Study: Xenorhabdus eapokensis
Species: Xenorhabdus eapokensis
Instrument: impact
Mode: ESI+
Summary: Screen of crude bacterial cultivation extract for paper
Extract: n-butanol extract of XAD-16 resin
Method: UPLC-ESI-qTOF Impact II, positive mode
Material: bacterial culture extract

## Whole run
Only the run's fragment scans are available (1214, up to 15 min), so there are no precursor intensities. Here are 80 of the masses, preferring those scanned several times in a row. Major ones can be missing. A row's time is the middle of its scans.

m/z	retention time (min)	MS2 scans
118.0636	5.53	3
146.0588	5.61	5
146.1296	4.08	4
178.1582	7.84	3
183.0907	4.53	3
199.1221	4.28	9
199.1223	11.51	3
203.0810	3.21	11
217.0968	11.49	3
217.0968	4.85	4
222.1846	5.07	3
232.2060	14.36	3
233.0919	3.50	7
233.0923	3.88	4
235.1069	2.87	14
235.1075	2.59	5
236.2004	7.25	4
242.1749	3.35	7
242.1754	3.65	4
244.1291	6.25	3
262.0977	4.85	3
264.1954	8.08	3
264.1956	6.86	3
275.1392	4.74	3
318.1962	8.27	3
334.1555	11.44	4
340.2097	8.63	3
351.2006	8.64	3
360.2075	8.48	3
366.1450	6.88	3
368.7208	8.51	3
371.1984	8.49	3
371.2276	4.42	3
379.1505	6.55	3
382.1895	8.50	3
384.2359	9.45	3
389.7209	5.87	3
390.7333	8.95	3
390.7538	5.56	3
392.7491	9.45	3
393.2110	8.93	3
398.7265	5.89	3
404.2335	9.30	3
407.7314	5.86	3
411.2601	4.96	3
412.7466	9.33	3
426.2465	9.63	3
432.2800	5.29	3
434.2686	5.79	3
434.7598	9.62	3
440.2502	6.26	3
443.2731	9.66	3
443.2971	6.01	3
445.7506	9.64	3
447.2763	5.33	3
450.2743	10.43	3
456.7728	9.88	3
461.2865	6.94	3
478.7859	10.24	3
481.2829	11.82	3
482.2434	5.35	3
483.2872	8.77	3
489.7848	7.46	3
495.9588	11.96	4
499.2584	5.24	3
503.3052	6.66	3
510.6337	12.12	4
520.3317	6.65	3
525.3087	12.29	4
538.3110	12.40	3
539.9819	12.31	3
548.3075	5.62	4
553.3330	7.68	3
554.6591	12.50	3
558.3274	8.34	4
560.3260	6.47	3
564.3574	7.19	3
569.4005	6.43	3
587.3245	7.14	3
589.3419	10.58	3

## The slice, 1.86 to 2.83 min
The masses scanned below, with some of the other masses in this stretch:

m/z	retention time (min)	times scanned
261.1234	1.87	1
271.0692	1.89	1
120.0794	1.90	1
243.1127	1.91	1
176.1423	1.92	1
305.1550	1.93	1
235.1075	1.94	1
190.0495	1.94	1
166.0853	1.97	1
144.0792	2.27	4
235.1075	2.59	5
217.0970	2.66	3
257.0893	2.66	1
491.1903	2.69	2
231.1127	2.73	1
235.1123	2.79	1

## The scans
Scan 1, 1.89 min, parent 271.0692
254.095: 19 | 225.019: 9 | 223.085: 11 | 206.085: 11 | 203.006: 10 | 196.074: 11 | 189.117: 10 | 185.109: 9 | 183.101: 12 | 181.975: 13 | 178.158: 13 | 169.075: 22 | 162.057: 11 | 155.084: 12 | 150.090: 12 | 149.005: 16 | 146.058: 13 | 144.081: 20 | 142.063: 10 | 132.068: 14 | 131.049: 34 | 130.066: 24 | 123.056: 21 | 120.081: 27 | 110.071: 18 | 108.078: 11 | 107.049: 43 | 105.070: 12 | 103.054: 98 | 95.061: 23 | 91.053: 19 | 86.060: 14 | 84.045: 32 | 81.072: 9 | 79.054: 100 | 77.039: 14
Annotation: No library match. Formula candidates: C14H11N2O4+, score 0.25. Low-mass fragments fit 120.081 C8H10N+, 95.061 C5H7N2+, 84.045 C4H6NO+, 79.054 C6H7+, 77.039 C6H5+.

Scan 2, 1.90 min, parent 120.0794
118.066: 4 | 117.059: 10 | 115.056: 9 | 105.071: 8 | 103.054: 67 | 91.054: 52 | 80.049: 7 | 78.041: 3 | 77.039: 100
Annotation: Composition C8H10N+; not identified further.

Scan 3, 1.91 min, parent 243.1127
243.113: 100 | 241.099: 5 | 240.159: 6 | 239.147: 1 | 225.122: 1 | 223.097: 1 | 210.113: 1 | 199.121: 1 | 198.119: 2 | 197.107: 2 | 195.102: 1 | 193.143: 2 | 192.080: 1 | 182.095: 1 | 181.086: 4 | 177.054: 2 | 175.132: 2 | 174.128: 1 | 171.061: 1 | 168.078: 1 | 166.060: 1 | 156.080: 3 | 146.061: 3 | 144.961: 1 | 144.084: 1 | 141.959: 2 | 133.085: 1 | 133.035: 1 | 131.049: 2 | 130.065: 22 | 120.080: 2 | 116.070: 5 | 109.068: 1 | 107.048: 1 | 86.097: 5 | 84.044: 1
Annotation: Peaks explained: 156.080 C11H10N+, 146.061 C9H8NO+, 131.049 C9H7O+, 130.065 C9H8N+, 120.080 C8H10N+, 116.070 C5H10NO2+. Tentative composition C14H15N2O2+.

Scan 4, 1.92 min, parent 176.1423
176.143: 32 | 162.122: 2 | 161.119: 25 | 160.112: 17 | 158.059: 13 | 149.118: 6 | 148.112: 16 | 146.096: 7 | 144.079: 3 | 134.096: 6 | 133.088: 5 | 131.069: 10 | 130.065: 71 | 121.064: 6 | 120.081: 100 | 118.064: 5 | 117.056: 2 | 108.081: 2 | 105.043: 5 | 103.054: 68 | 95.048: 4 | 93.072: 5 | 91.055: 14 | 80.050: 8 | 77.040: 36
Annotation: Assigned product ions: 160.112 C11H14N+, 148.112 C10H14N+, 120.081 C8H10N+, 103.054 C8H7+, 91.055 C7H7+, 77.040 C6H5+. Composition C12H18N+; not identified further.

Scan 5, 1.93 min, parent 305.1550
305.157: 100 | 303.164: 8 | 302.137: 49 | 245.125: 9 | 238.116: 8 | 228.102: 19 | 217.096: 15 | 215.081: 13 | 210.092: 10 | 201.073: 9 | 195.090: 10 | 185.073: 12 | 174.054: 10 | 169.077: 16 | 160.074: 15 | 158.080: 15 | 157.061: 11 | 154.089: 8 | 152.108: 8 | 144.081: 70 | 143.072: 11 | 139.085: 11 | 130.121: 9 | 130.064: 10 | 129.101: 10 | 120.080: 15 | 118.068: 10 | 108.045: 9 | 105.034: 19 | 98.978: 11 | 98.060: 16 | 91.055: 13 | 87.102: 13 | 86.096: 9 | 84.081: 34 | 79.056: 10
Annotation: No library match. No confident formula. Low-mass fragments fit 86.096 C5H12N+, 84.081 C5H10N+.

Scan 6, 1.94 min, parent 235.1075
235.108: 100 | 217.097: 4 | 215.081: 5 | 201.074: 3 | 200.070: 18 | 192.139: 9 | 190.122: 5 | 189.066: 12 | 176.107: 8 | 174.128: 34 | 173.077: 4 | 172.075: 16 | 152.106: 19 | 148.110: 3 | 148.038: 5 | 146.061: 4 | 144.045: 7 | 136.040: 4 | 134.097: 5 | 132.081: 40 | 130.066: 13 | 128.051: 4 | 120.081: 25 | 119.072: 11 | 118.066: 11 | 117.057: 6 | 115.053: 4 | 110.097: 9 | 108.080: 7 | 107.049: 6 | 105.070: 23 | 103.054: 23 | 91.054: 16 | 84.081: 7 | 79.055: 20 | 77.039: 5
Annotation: Fragments: 132.081 C9H10N+, 120.081 C8H10N+, 105.070 C8H9+, 103.054 C8H7+. Ion C12H15N2O3+, likely [M+H]+ of C12H14N2O3; structure open.

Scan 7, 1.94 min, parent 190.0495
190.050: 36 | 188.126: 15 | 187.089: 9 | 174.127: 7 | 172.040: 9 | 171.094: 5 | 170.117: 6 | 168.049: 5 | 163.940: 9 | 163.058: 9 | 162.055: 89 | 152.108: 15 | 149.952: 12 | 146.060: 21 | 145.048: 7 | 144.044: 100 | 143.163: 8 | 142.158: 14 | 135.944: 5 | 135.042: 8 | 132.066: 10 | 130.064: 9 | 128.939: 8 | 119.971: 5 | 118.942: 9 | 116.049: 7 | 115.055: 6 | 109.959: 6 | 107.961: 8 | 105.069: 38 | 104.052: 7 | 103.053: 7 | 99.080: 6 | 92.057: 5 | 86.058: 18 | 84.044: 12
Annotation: Assigned product ions: 172.040 C10H6NO2+, 162.055 C9H8NO2+, 146.060 C9H8NO+, 144.044 C9H6NO+. Ion C10H8NO3+, likely [M+H]+ of C10H7NO3; structure open.

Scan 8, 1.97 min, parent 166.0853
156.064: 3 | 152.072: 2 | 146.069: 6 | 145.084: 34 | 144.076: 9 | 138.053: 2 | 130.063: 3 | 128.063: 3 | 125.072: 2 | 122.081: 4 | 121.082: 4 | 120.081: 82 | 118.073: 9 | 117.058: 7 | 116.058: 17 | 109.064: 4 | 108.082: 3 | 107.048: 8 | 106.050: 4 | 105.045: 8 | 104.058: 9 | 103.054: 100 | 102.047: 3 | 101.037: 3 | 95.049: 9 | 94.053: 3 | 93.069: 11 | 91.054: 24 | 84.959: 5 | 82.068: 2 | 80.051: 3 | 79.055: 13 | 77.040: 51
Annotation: The precursor loses CH2O2 (formic acid (or H2O + CO)) to 120.081. Marker ions: 120.081 phenylalanine immonium, 77.040 phenyl. Level 3: C9H11NO2 | [M+H]+ | Phenylalanine or isomer | NC(Cc1ccccc1)C(=O)O. Belongs to Organic acids and derivatives / Carboxylic acids and derivatives.

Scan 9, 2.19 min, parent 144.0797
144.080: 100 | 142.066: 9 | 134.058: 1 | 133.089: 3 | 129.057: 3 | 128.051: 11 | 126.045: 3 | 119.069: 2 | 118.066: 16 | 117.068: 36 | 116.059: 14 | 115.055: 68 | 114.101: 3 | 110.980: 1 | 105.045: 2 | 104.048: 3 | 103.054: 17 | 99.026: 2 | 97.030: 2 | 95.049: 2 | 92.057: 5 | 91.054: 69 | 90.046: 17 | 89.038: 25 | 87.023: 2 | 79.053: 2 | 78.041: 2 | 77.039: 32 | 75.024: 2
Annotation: Composition C10H10N+; not identified further. Class: Indoles and derivatives.

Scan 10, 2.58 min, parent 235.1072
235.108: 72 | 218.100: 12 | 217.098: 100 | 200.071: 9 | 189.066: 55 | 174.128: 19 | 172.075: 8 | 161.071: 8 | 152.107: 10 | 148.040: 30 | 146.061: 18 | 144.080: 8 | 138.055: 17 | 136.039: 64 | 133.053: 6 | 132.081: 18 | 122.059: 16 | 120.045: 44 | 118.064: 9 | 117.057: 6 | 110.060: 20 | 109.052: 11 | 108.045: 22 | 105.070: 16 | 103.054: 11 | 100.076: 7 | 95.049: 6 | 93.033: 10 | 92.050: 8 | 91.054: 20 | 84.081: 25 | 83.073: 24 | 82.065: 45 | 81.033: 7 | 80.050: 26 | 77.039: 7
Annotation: Peaks explained: 217.098 C12H13N2O2+, 189.066 C10H9N2O2+, 148.040 C8H6NO2+, 136.039 C7H6NO2+, 120.045 C7H6NO+, 82.065 C5H8N+. [M+H]+ of C12H14N2O3; a weak lead is Kleboxymycin, O=C1c2cccc(O)c2NC(O)C2CCCN12 or something close to it.
Candidates for C12H14N2O3 [M+H]+, with the chance of each:
  0.43 Kleboxymycin, O=C1c2cccc(O)c2NC(O)C2CCCN12
  0.57 something else

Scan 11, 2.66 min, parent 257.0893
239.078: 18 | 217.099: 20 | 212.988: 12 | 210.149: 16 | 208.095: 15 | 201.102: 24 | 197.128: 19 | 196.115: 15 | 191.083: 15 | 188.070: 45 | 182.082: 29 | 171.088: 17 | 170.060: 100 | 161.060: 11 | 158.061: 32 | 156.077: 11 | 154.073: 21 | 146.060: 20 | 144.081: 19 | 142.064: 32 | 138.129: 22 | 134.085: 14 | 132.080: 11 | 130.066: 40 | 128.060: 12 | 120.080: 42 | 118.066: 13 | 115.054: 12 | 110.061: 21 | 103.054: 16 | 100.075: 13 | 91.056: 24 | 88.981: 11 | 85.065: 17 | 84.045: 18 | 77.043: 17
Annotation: Elutes with scan 10, and the two masses fit one molecule, C12H14N2O3, as [M+H]+ there and [M+Na]+ here. That would make the ion C12H14N2NaO3+.

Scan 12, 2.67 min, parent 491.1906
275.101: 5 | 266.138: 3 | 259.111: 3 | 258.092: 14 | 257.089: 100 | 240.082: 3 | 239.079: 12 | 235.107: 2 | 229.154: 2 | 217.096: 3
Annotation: Ion C24H28N4NaO6+, likely [2M+Na]+ of C12H14N2O3; structure open. This ion alone may not settle the call.

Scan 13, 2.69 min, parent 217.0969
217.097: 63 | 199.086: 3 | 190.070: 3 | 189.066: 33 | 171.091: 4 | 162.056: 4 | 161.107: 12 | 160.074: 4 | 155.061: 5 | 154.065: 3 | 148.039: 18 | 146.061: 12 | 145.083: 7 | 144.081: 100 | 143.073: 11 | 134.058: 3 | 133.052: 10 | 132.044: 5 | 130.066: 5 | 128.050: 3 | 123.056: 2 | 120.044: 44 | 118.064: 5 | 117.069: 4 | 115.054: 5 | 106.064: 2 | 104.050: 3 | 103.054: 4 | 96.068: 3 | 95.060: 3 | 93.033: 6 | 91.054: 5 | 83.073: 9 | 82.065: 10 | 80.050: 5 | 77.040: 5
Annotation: Appears at about the same time as scan 10, and together they fit one molecule, C12H14N2O3, as [M+H]+ there and [M+H-H2O]+ here. The ion is then C12H13N2O2+.

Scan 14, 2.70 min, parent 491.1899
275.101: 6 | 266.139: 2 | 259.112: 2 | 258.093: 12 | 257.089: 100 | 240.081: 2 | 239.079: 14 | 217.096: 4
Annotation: [2M+Na]+ of C12H14N2O3; a weak lead is Kleboxymycin, O=C1c2cccc(O)c2NC(O)C2CCCN12 or something close to it. This ion alone may not settle the call.

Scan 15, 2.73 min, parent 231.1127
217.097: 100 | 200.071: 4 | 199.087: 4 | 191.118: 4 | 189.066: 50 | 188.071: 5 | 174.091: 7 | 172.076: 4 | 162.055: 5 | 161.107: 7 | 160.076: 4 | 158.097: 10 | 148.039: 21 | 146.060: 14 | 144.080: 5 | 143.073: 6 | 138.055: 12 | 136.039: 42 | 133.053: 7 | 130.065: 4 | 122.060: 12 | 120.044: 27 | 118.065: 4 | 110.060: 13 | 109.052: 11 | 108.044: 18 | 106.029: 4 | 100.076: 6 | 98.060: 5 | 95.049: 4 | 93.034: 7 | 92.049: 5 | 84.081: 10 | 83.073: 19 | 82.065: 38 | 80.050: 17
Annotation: Fragment formulas: 217.097 C12H13N2O2+, 189.066 C10H9N2O2+, 148.039 C8H6NO2+, 136.039 C7H6NO2+, 120.044 C7H6NO+, 82.065 C5H8N+. Ion C13H15N2O2+, likely [M+H]+ of C13H14N2O2; structure open.

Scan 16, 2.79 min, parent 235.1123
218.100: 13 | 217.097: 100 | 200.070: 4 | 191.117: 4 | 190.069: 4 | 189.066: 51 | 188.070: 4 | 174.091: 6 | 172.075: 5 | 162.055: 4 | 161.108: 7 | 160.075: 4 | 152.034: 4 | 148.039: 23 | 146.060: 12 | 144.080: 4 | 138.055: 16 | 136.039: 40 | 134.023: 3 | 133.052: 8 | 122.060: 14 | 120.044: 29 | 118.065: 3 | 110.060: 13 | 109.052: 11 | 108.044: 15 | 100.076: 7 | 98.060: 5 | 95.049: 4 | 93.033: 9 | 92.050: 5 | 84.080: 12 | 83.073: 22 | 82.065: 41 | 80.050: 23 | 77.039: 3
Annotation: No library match. No confident formula. Low-mass fragments fit 84.080 C5H10N+.

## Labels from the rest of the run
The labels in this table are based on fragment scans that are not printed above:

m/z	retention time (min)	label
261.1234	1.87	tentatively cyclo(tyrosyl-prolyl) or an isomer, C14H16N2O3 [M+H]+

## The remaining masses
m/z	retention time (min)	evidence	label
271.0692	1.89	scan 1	unassigned
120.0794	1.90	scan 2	C8H10N+
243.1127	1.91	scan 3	tentatively C14H15N2O2+
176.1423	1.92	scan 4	C12H18N+
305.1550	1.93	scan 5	unassigned
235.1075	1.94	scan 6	probably C12H14N2O3 [M+H]+
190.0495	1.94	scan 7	probably C10H7NO3 [M+H]+
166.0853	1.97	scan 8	tentatively Phenylalanine or an isomer, C9H11NO2 [M+H]+
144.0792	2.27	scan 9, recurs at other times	C10H10N+ (perhaps background, or a peak's tail)
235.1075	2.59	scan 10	tentatively Kleboxymycin or an isomer, C12H14N2O3 [M+H]+
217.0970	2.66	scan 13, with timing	probably [M+H-H2O]+ of the molecule that gives 235.1075 (tentatively Kleboxymycin or an isomer)
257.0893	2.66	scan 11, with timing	probably [M+Na]+ of the molecule that gives 235.1075 (tentatively Kleboxymycin or an isomer)
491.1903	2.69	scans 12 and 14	tentatively Kleboxymycin or an isomer, C12H14N2O3 [2M+Na]+
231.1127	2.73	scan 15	probably C13H14N2O2 [M+H]+
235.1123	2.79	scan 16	unassigned

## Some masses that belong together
- At 2.59 min, 3 masses probably come from one molecule, tentatively Kleboxymycin or an isomer (C12H14N2O3): 235.1075 [M+H]+, 257.0893 [M+Na]+ and 217.0970 [M+H-H2O]+.